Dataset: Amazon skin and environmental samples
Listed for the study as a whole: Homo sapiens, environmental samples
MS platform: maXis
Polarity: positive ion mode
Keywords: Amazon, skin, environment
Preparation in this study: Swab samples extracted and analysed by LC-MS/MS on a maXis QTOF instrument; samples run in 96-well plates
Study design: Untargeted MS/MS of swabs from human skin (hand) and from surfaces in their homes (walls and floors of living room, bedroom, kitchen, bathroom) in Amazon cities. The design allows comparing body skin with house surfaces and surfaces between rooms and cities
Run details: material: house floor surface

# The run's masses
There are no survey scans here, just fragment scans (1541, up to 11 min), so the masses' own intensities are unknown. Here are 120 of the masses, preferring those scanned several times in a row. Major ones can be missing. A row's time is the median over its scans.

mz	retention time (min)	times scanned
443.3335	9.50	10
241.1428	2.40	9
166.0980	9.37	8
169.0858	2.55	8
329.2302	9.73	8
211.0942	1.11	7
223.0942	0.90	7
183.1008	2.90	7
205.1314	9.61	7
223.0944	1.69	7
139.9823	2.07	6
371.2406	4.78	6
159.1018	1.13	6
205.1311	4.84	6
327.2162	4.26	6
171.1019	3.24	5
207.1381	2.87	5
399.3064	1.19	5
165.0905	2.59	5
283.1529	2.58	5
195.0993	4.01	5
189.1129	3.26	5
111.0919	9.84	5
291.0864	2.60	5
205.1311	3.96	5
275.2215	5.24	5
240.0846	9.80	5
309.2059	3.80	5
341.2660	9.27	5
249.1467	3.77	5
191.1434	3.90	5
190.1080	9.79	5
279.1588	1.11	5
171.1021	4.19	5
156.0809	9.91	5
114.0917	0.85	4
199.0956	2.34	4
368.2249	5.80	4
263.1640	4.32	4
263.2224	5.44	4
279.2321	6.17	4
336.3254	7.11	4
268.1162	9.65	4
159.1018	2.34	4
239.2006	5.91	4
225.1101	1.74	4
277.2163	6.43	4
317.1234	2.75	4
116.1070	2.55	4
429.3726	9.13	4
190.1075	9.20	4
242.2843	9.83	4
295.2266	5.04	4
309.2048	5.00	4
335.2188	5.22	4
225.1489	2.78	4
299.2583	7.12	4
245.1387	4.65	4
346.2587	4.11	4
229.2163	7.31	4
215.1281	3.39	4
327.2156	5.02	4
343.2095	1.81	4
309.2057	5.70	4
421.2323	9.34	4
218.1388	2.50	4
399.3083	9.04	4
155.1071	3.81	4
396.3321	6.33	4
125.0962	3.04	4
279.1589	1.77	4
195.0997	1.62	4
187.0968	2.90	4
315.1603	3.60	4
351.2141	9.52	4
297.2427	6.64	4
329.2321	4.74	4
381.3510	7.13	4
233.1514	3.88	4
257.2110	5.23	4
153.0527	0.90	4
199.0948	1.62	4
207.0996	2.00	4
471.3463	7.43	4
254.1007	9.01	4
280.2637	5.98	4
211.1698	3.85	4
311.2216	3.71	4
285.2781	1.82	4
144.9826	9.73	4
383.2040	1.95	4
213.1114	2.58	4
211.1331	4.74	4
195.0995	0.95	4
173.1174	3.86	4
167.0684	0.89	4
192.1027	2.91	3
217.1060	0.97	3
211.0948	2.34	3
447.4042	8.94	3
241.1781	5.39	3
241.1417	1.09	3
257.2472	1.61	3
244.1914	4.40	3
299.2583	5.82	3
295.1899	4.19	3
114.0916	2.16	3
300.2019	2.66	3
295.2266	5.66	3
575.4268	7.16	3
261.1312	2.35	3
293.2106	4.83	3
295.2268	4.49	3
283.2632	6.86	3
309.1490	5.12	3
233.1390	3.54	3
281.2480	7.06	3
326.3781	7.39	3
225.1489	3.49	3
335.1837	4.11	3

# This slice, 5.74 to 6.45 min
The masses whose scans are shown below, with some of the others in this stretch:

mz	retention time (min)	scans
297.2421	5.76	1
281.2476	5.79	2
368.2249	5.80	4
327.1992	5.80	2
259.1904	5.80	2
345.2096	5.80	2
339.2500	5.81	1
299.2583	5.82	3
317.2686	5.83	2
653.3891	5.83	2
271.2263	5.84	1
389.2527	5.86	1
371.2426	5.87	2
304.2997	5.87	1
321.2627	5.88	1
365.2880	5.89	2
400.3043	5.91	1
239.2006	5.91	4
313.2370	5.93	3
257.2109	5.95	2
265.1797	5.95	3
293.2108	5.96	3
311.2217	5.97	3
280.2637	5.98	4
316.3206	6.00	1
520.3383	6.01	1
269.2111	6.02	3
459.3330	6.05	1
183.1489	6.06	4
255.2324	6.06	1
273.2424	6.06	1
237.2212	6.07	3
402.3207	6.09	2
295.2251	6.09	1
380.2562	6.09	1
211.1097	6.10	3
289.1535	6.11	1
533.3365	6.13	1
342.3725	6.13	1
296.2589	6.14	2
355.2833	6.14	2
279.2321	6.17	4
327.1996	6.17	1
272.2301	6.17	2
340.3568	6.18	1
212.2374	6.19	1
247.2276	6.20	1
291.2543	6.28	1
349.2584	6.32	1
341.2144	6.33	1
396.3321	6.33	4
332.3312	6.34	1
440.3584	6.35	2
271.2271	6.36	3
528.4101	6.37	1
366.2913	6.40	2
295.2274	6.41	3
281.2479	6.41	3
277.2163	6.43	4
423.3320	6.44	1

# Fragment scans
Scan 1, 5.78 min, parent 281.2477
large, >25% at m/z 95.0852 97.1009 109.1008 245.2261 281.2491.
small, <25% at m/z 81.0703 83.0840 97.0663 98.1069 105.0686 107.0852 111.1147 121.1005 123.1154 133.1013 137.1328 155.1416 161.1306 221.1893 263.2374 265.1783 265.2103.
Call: The ion is C18H33O2+.
Peak assignments:
- m/z 81.0703 C6H9+
- m/z 95.0852 C7H11+ (loss of C11H22O2)
- m/z 97.1009 C7H13+ (loss of C11H20O2)
- m/z 107.0852 C8H11+ (loss of C10H22O2)
- m/z 109.1008 C8H13+ (loss of C10H20O2)
- m/z 121.1005 C9H13+ (loss of C9H20O2)
- m/z 133.1013 C10H13+
- m/z 137.1328 C10H17+ (loss of C8H16O2)
- m/z 221.1893 C15H25O+ (loss of C3H8O)
- m/z 245.2261 C18H29+ (loss of 2 H2O)
- m/z 263.2374 C18H31O+ (loss of H2O)
- m/z 281.2491 C18H33O2+ precursor

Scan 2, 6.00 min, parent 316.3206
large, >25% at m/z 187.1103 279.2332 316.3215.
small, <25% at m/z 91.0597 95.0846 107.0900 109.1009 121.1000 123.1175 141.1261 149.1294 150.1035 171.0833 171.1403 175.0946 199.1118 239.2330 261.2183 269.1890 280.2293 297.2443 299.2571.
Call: Fragments with one fitting formula: 109.1009 C8H13+.

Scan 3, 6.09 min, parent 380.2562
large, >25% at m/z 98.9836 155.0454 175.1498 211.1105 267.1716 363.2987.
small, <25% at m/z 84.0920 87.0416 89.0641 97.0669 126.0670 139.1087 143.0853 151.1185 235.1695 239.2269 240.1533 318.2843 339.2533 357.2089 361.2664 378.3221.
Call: Ion formula probably C18H39NO5P+.

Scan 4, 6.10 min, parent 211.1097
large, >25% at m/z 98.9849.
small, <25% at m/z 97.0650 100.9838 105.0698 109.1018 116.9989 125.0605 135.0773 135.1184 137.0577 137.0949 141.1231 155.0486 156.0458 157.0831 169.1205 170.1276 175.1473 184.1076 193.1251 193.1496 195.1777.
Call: [M+H]+ of C8H19O4P; best candidate, uncertain: Di-n-butyl phosphate, CCCCOP(=O)(O)OCCCC.
Peak assignments:
- m/z 97.0650 C6H9O+
- m/z 98.9849 H4O4P+ (loss of C8H16)
- m/z 105.0698 C8H9+
- m/z 109.1018 C8H13+
Ranked candidates for C8H19O4P [M+H]+:
- Di-n-butyl phosphate, CCCCOP(=O)(O)OCCCC, p=0.56
- something else, p=0.44

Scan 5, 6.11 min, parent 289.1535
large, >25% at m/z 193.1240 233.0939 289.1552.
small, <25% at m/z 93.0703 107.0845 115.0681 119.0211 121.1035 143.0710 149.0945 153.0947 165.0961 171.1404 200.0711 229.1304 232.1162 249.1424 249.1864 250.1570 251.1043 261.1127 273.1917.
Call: The ion is C12H27NaO4P+. This ion alone may not settle the call.

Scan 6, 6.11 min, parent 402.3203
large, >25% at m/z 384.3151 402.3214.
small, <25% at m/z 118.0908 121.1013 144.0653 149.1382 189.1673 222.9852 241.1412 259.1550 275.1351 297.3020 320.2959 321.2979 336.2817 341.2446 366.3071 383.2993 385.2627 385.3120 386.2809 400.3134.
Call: Ion formula probably C22H44NO5+. A better scan would help confirm this.

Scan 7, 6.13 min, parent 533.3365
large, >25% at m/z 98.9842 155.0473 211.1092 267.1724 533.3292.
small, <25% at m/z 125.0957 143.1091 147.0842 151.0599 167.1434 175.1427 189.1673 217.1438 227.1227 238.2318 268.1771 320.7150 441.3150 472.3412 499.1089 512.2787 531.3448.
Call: Ion formula probably C24H55O8P2+.
Peak assignments:
- m/z 98.9842 H4O4P+
- m/z 125.0957 C8H13O+
- m/z 151.0599 C5H11O5+
- m/z 155.0473 C4H12O4P+
- m/z 167.1434 C11H19O+
- m/z 211.1092 C8H20O4P+
- m/z 217.1438 C11H21O4+
- m/z 267.1724 C12H28O4P+

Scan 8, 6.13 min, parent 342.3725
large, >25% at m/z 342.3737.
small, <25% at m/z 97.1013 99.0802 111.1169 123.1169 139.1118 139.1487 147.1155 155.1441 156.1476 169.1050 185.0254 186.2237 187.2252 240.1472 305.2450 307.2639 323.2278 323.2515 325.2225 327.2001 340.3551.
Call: Fragments with one fitting formula: 139.1487 C10H19+, 123.1169 C9H15+, 111.1169 C8H15+, 97.1013 C7H13+.

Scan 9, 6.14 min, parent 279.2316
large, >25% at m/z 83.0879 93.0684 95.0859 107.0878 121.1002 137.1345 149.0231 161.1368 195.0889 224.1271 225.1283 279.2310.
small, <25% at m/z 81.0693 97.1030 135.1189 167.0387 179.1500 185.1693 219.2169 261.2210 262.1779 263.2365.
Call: Ion formula probably C18H31O2+. Some main peaks are unassigned, so the spectrum may be mixed.

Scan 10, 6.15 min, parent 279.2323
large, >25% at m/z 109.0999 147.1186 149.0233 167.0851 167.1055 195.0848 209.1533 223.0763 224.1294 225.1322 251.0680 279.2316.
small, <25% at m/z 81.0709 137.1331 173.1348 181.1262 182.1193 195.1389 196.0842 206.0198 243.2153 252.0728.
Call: Ion formula probably C18H31O2+. Some main peaks are unassigned, so the spectrum may be mixed.

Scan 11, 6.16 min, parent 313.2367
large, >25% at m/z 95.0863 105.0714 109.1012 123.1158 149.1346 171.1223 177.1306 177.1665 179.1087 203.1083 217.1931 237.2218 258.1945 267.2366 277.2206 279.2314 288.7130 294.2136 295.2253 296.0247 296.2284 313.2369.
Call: Ion formula probably C18H33O4+.

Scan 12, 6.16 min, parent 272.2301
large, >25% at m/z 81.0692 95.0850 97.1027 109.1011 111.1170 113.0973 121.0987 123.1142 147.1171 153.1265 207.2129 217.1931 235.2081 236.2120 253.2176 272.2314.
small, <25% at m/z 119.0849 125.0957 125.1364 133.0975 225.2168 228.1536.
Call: Unknown.

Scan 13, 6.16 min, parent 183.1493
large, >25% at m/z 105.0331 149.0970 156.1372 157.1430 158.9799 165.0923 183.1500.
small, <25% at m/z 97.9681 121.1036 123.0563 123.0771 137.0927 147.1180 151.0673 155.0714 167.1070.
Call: Ion formula probably C10H19N2O+. This spectrum alone may not be enough to confirm it. Some main peaks are unassigned, so the spectrum may be mixed.

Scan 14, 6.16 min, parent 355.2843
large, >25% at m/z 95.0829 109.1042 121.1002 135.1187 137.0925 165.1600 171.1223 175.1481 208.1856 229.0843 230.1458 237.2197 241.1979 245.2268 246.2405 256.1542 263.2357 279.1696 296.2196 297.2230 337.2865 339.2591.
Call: Ion formula probably C21H39O4+. Some main peaks are unassigned, so the spectrum may be mixed.

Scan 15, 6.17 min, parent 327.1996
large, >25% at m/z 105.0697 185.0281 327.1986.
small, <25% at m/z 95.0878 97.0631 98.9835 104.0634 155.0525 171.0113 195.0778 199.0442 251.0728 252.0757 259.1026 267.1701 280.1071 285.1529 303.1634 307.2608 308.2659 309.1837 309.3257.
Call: Ion formula probably C18H31O3S+.

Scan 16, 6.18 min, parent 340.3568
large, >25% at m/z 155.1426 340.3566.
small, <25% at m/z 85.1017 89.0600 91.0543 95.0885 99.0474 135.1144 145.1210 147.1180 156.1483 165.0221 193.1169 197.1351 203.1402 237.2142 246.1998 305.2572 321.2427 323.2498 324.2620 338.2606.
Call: Fragments with one fitting formula: 91.0543 C7H7+, 89.0600 C4H9O2+, 85.1017 C6H13+.

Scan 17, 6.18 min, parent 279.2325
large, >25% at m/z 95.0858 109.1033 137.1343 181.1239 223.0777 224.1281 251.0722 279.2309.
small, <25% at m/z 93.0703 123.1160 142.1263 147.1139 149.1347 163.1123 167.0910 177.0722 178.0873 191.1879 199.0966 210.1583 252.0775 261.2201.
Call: The ion is C18H31O2+. Some main peaks are unassigned, so the spectrum may be mixed.

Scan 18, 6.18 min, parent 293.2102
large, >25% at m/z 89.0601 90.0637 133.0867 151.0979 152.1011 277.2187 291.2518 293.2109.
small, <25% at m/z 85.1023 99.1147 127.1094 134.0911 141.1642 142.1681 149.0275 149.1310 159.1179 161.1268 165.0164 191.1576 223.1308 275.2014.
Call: Ion formula probably C18H29O3+. A better scan would help confirm this. Some main peaks are unassigned, so the spectrum may be mixed.

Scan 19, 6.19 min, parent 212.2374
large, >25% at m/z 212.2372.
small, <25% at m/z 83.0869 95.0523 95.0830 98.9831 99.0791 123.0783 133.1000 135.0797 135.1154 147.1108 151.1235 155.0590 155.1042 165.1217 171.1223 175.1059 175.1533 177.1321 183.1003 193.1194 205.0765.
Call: Ion formula probably C14H30N+. Some main peaks are unassigned, so the spectrum may be mixed.

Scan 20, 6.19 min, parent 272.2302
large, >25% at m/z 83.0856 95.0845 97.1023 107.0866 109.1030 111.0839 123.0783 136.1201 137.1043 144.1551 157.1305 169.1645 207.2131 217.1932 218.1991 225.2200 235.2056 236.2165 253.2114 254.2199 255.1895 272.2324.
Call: Ion formula probably C16H31O3+. What was isolated is the M+1 isotope of that ion.

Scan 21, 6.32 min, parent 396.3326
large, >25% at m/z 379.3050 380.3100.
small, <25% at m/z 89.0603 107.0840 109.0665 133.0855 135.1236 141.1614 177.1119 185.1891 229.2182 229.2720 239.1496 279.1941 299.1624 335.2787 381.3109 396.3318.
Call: Neutral losses: NH3 to 379.3050. Fragments with one fitting formula: 89.0603 C4H9O2+.

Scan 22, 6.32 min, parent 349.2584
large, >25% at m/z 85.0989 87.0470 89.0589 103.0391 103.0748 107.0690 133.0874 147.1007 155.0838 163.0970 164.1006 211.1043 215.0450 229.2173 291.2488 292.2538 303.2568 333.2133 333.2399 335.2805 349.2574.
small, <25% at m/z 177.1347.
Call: C18H37O6+; most likely C18H36O6 as [M+H]+. No structure assigned.

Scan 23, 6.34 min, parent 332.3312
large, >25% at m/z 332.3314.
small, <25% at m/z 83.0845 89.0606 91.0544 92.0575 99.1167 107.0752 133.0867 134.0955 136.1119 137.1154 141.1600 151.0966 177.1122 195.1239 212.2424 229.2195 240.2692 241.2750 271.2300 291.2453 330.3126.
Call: [M]+ of C23H42N; a weak lead is Benzyl-dimethyl-tetradecylammonium, CCCCCCCCCCCCCC[N+](C)(C)Cc1ccccc1 or something close to it.
Peak assignments:
- m/z 83.0845 C6H11+
- m/z 91.0544 C7H7+
- m/z 99.1167 C7H15+
- m/z 134.0955 C9H12N+ (loss of C14H30)
- m/z 136.1119 C9H14N+ (loss of C14H28)
- m/z 240.2692 C16H34N+ (loss of C7H8)
- m/z 332.3314 C23H42N+ precursor

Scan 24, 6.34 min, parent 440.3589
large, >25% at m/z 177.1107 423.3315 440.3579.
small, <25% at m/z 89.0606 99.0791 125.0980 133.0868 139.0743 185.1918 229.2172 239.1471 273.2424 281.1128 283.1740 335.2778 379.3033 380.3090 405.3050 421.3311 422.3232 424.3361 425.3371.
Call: [M+NH4]+ of C22H46O7; a weak lead is CCCCCCCCCCOCCOCCOCCOCCOCCOCCO or something close to it.
Peak assignments:
- m/z 89.0606 C4H9O2+
- m/z 133.0868 C6H13O3+
- m/z 139.0743 C8H11O2+
- m/z 229.2172 C14H29O2+
- m/z 283.1740 C12H27O7+ (loss of C10H23N)
- m/z 335.2778 C18H39O5+ (loss of C4H11NO2)
- m/z 379.3033 C20H43O6+ (loss of C2H7NO)
- m/z 423.3315 C22H47O7+ (loss of NH3)
- m/z 440.3579 C22H50NO7+ precursor

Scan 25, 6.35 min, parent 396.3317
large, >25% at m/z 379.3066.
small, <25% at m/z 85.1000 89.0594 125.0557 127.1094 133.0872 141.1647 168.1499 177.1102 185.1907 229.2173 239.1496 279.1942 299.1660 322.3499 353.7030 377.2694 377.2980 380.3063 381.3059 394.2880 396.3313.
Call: C20H46NO6+; most likely C20H42O6 as [M+NH4]+. No structure assigned. A better scan would help confirm this.
Peak assignments:
- m/z 89.0594 C4H9O2+
- m/z 141.1647 C10H21+
- m/z 185.1907 C12H25O+
- m/z 239.1496 C10H23O6+ (loss of C10H23N)
- m/z 379.3066 C20H43O6+ (loss of NH3)
- m/z 396.3313 C20H46NO6+ precursor
Ranked candidates for C20H42O6 [M+NH4]+:
- 2-[2-[2-[2-(2-decoxyethoxy)ethoxy]ethoxy]ethoxy]ethanol, CCCCCCCCCCOCCOCCOCCOCCOCCO, p=0.31
- CC(C)CCCCCCCOCCOCCOCCOCCOCCO, p=0.10
- CCCCCCC(C)CCOCCOCCOCCOCCOCCO, p=0.05
- CCCCC(C)CCCCOCCOCCOCCOCCOCCO, p=0.05
- CCCCCCCC(C)COCCOCCOCCOCCOCCO, p=0.04
- something else, p=0.45

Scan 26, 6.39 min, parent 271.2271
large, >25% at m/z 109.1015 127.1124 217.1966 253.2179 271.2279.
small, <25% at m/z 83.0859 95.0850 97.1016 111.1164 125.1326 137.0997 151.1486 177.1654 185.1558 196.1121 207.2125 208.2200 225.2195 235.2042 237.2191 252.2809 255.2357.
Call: C16H31O3+; most likely C16H30O3 as [M+H]+. No structure assigned.
Peak assignments:
- m/z 83.0859 C6H11+ (loss of C10H20O3)
- m/z 95.0850 C7H11+ (loss of C9H20O3)
- m/z 97.1016 C7H13+ (loss of C9H18O3)
- m/z 109.1015 C8H13+ (loss of C8H18O3)
- m/z 111.1164 C8H15+ (loss of C8H16O3)
- m/z 125.1326 C9H17+ (loss of C7H14O3)
- m/z 127.1124 C8H15O+ (loss of C8H16O2)
- m/z 151.1486 C11H19+ (loss of C5H12O3)
- m/z 235.2042 C16H27O+ (loss of 2 H2O)
- m/z 253.2179 C16H29O2+ (loss of H2O)
- m/z 271.2279 C16H31O3+ precursor

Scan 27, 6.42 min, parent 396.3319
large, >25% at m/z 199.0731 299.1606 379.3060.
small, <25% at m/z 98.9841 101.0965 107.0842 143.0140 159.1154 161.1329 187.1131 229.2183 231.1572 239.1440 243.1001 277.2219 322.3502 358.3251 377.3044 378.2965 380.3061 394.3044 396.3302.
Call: The ion is C20H46NO6+. A better scan would help confirm this. Some main peaks are unassigned, so the spectrum may be mixed.

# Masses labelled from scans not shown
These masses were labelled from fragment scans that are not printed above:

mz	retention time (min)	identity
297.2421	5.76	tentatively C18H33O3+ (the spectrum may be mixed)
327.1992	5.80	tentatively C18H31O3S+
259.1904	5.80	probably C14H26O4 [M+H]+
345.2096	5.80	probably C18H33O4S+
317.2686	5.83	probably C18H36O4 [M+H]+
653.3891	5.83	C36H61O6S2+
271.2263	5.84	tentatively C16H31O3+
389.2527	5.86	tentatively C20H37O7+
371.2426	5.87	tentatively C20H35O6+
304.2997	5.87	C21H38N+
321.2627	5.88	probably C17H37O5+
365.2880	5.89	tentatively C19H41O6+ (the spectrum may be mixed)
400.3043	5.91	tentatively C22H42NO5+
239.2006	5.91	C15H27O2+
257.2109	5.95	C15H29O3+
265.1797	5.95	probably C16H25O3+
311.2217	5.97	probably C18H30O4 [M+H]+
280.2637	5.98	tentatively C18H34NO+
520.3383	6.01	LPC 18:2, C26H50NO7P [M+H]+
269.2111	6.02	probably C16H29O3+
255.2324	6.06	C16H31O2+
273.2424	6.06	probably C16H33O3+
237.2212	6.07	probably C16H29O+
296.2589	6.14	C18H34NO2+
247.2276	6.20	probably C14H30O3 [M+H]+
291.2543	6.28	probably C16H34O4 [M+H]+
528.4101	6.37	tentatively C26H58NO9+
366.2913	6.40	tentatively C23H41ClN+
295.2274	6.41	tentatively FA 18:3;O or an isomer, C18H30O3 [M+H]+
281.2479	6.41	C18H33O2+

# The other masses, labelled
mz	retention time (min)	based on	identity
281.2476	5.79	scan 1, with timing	probably [M+H-2H2O]+ of the molecule that gives 317.2686 (C18H36O4)
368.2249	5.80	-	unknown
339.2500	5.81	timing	probably [M+Na]+ of the molecule that gives 317.2686 (C18H36O4)
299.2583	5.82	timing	probably [M+H-H2O]+ of the molecule that gives 317.2686 (C18H36O4)
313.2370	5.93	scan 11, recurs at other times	tentatively C18H33O4+ (perhaps background, or a peak's tail)
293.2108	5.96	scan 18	tentatively C18H29O3+ (the spectrum may be mixed)
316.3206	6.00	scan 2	unknown
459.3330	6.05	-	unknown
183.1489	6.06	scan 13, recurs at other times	tentatively C10H19N2O+ (the spectrum may be mixed) (perhaps background, or a peak's tail)
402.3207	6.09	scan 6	tentatively C22H44NO5+
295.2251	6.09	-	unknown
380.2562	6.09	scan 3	tentatively C18H39NO5P+
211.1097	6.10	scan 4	tentatively Di-n-butyl phosphate, C8H19O4P [M+H]+, usually a lab contaminant
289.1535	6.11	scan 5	probably C12H27NaO4P+
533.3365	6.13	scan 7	tentatively C24H55O8P2+
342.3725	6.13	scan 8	unknown
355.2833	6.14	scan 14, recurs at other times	tentatively C21H39O4+ (the spectrum may be mixed) (perhaps background, or a peak's tail)
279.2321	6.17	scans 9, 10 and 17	tentatively C18H31O2+ (the spectrum may be mixed)
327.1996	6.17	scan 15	tentatively C18H31O3S+
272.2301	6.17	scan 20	perhaps an isotope peak of C16H31O3+
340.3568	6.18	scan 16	unknown
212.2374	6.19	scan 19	tentatively C14H30N+ (the spectrum may be mixed)
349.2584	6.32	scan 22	probably C18H36O6 [M+H]+
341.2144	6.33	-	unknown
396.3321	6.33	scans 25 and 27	probably C20H42O6 [M+NH4]+
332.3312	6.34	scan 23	tentatively Benzyl-dimethyl-tetradecylammonium or an isomer, C23H42N [M]+, usually a lab contaminant
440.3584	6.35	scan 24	tentatively CCCCCCCCCCOCCOCCOCCOCCOCCOCCO or an isomer, C22H46O7 [M+NH4]+, usually a lab contaminant
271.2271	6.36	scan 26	probably C16H30O3 [M+H]+
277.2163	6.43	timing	probably [M+H-H2O]+ of the molecule that gives 295.2274 (tentatively FA 18:3;O or an isomer)
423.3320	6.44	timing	probably [M+H]+ of the molecule that gives 440.3584 (tentatively CCCCCCCCCCOCCOCCOCCOCCOCCOCCO or an isomer), usually a lab contaminant

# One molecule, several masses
- At 5.83 min, 4 masses probably come from one molecule, C18H36O4: 317.2686 [M+H]+, 339.2500 [M+Na]+, 299.2583 [M+H-H2O]+ and 281.2476 [M+H-2H2O]+.
- At 6.35 min, 2 masses probably come from one molecule, tentatively CCCCCCCCCCOCCOCCOCCOCCOCCOCCO or an isomer (C22H46O7), usually a lab contaminant: 440.3584 [M+NH4]+ and 423.3320 [M+H]+.
- At 6.41 min, 2 masses probably come from one molecule, tentatively FA 18:3;O or an isomer (C18H30O3): 295.2274 [M+H]+ and 277.2163 [M+H-H2O]+.